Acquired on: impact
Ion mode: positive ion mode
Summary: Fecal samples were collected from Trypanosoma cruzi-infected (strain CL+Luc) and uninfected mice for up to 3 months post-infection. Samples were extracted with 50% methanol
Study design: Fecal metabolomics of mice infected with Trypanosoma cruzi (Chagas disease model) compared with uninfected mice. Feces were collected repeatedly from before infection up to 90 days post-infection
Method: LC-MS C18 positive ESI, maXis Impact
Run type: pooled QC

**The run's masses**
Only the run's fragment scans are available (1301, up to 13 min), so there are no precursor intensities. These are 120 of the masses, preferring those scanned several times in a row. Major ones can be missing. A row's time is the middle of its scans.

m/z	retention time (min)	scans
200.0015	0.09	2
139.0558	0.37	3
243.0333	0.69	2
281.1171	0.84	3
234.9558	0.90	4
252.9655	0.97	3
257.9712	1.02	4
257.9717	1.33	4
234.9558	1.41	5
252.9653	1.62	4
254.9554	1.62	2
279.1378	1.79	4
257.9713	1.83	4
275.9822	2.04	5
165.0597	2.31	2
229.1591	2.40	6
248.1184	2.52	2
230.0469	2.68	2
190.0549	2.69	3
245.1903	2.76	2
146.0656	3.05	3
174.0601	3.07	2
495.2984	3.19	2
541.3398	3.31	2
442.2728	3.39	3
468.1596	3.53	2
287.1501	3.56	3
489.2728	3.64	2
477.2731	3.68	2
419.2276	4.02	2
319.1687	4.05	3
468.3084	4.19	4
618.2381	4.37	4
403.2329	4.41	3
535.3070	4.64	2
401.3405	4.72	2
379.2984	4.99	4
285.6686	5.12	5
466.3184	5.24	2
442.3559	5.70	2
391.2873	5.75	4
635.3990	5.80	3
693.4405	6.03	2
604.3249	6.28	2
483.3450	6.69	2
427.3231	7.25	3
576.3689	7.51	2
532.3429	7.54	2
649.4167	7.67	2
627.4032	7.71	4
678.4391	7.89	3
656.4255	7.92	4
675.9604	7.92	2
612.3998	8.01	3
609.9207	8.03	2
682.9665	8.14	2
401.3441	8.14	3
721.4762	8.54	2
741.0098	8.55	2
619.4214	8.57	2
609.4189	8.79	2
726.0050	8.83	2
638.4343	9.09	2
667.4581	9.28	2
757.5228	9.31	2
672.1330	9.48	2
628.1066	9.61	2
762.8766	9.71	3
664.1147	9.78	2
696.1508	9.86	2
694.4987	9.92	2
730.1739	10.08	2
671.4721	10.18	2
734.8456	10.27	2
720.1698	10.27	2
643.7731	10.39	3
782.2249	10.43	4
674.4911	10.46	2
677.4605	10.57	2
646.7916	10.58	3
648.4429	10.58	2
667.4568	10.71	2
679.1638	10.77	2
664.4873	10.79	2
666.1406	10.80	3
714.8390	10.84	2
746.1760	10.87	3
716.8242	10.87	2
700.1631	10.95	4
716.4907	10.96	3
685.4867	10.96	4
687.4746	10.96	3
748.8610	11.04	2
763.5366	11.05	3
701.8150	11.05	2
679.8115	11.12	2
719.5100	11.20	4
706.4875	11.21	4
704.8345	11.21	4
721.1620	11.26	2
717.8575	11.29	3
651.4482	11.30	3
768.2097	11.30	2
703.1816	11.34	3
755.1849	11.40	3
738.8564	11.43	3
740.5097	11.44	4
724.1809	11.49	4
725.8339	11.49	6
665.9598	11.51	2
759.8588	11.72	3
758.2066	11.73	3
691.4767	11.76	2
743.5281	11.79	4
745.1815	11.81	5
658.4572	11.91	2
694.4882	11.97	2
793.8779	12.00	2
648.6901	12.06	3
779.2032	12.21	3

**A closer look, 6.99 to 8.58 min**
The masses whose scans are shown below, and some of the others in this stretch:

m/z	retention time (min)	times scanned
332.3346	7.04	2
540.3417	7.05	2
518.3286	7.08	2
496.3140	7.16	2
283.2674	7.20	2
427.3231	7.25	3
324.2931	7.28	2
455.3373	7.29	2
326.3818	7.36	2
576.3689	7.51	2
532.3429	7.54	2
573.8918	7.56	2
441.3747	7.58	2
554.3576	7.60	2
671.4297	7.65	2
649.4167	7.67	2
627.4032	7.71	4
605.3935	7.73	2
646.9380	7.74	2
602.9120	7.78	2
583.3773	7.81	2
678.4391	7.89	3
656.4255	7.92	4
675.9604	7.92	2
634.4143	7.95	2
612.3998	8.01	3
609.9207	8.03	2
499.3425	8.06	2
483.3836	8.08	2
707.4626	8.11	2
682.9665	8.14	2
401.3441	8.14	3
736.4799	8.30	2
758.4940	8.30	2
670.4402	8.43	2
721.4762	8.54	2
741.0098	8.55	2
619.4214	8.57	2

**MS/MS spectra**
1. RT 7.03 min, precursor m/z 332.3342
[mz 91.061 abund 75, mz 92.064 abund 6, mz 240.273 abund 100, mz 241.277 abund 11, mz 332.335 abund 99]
Composition C23H42N+; not identified further. This scan alone may not settle the call. Much of the strong signal is not assigned to this ion.

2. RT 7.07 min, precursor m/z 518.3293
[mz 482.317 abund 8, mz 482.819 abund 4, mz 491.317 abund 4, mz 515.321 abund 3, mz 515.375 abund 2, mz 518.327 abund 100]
Tentative composition C26H49NO7P+. This scan alone may not settle the call.

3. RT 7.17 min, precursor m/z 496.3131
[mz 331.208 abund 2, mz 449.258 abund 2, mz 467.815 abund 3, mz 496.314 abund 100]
Tentative composition C24H48O8P+. What was isolated is the M+1 isotope of that ion.

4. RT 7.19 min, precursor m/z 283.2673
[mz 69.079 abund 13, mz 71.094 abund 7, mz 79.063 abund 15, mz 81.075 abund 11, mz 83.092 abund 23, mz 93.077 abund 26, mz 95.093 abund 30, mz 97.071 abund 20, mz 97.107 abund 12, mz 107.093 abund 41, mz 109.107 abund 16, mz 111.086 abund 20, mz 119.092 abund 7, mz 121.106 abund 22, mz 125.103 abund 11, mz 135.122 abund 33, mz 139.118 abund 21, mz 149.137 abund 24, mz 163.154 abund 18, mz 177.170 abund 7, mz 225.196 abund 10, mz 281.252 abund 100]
Tentative composition C18H35O2+. Much of the strong signal is not assigned to this ion.

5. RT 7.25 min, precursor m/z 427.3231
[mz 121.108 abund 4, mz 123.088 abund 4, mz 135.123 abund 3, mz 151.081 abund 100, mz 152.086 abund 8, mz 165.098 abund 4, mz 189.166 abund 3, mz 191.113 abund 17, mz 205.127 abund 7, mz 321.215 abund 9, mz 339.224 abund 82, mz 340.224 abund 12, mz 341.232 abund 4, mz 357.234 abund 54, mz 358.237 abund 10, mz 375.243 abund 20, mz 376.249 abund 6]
Tentative composition C28H43O3+. Much of the strong signal is not assigned to this ion.

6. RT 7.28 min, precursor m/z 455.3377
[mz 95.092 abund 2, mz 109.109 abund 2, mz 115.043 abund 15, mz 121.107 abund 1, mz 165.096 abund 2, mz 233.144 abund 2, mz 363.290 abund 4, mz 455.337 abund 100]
Tentative composition C24H48NaO6+. This scan alone may not settle the call.

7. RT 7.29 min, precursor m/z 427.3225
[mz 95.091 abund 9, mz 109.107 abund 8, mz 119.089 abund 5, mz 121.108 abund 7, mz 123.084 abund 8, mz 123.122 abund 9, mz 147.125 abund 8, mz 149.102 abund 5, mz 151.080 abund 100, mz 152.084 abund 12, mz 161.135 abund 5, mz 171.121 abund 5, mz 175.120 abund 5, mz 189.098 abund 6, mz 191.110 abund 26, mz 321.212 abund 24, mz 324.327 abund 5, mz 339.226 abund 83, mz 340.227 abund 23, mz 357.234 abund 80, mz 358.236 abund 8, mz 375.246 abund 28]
Tentative composition C28H43O3+. Much of the strong signal is not assigned to this ion.

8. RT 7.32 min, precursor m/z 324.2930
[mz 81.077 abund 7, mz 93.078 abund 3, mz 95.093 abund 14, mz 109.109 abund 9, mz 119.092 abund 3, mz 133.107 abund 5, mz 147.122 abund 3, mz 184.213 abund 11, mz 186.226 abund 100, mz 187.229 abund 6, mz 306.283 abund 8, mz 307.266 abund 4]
Composition C20H38NO2+; not identified further. Much of the strong signal is not assigned to this ion.

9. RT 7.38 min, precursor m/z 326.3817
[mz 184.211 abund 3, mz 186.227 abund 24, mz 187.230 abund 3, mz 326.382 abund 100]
Tentative composition C22H48N+. This scan alone may not settle the call.

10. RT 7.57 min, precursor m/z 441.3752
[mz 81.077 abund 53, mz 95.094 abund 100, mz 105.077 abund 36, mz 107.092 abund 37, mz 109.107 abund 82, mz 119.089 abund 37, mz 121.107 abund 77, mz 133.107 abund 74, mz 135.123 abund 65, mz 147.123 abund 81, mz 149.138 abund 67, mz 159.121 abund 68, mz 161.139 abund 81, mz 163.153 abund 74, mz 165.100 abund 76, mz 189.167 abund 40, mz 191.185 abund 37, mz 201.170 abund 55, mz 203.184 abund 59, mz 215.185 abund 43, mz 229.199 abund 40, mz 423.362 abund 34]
Composition C30H49O2+; not identified further. Much of the strong signal is not assigned to this ion.

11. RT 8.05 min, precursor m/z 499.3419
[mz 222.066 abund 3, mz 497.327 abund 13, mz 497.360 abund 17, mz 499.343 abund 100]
Tentative composition C29H48NaO5+. This scan alone may not settle the call.

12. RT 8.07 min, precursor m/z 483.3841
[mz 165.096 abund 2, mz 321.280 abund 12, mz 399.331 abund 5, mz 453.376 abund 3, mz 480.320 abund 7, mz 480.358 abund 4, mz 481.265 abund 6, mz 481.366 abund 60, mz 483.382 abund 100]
Tentative composition C30H52NaO3+. This scan alone may not settle the call.

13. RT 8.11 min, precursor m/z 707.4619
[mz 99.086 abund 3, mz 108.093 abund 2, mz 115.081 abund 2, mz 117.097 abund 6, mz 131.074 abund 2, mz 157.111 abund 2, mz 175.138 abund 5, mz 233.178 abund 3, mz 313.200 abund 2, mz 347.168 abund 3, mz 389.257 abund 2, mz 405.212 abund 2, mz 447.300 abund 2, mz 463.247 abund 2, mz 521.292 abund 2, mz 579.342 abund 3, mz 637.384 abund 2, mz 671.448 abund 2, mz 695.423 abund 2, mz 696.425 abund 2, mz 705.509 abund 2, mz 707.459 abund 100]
Tentative composition C34H68NaO13+. This scan alone may not settle the call.

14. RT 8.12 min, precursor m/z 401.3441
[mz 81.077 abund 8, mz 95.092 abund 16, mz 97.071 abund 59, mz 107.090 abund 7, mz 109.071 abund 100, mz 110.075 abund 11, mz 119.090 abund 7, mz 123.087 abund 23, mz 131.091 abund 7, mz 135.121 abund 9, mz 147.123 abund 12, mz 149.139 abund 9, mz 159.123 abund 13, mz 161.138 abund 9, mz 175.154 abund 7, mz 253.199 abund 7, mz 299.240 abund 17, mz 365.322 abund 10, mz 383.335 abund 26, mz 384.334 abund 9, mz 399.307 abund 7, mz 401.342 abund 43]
C27H45O2+; most likely C27H44O2 as [M+H]+. No structure assigned. Much of the strong signal is not assigned to this ion.

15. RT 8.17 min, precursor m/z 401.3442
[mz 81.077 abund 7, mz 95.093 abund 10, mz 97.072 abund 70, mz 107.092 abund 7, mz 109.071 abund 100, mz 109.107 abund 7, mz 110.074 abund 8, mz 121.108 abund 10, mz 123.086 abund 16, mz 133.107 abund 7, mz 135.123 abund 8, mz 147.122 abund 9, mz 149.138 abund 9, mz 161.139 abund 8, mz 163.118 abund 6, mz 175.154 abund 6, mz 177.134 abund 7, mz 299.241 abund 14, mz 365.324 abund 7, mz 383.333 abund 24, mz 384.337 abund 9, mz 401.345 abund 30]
C27H45O2+; most likely C27H44O2 as [M+H]+. No structure assigned. Much of the strong signal is not assigned to this ion.

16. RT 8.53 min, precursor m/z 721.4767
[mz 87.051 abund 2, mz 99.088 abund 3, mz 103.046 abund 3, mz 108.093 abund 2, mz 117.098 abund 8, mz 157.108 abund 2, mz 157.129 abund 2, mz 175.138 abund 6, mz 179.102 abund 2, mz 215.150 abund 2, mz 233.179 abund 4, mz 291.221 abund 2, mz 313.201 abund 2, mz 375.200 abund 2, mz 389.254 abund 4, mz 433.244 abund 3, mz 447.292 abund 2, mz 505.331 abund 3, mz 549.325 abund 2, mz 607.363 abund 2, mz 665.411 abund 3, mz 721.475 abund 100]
Precursor loses C4H8 to 665.411. No confident formula. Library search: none.

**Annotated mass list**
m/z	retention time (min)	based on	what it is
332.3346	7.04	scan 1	probably C23H42N+ (the spectrum may be mixed)
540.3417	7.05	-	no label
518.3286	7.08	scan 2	tentatively C26H49NO7P+
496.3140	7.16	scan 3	perhaps an isotope peak of C24H48O8P+
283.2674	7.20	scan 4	tentatively C18H35O2+ (the spectrum may be mixed)
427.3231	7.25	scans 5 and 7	tentatively C28H43O3+ (the spectrum may be mixed)
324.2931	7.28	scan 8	probably C20H38NO2+ (the spectrum may be mixed)
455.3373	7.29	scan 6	tentatively C24H48NaO6+
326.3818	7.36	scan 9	tentatively C22H48N+
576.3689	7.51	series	probably a PEG-type polymer or detergent, one of a series 44.026 Da apart in neutral mass
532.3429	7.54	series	probably a PEG-type polymer or detergent, one of a series 44.026 Da apart in neutral mass
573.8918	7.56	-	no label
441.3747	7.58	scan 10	probably C30H49O2+ (the spectrum may be mixed)
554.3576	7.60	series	probably a PEG-type polymer or detergent, one of a series 44.026 Da apart in neutral mass
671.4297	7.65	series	probably a PEG-type polymer or detergent, one of a series 44.026 Da apart in neutral mass
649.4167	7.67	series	probably a PEG-type polymer or detergent, one of a series 44.026 Da apart in neutral mass
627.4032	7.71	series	probably a PEG-type polymer or detergent, one of a series 44.026 Da apart in neutral mass
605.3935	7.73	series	probably a PEG-type polymer or detergent, one of a series 44.026 Da apart in neutral mass
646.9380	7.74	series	probably a PEG-type polymer or detergent, one of a series 44.026 Da apart in neutral mass
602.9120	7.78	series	probably a PEG-type polymer or detergent, one of a series 44.026 Da apart in neutral mass
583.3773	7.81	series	probably a PEG-type polymer or detergent, one of a series 44.026 Da apart in neutral mass
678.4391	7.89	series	probably a PEG-type polymer or detergent, one of a series 44.026 Da apart in neutral mass
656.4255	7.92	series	probably a PEG-type polymer or detergent, one of a series 44.026 Da apart in neutral mass
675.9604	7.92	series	probably a PEG-type polymer or detergent, one of a series 44.026 Da apart in neutral mass
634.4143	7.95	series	probably a PEG-type polymer or detergent, one of a series 44.026 Da apart in neutral mass
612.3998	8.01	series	probably a PEG-type polymer or detergent, one of a series 44.026 Da apart in neutral mass
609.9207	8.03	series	probably a PEG-type polymer or detergent, one of a series 44.026 Da apart in neutral mass
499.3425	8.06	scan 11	tentatively C29H48NaO5+
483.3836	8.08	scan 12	tentatively C30H52NaO3+
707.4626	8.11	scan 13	tentatively C34H68NaO13+, in a PEG-type series, so probably a contaminant
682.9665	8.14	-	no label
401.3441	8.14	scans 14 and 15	probably C27H44O2 [M+H]+ (the spectrum may be mixed)
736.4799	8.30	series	probably a PEG-type polymer or detergent, one of a series 44.026 Da apart in neutral mass
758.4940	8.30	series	probably a PEG-type polymer or detergent, one of a series 44.026 Da apart in neutral mass
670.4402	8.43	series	probably a PEG-type polymer or detergent, one of a series 44.026 Da apart in neutral mass
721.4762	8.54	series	probably a PEG-type polymer or detergent, one of a series 44.026 Da apart in neutral mass
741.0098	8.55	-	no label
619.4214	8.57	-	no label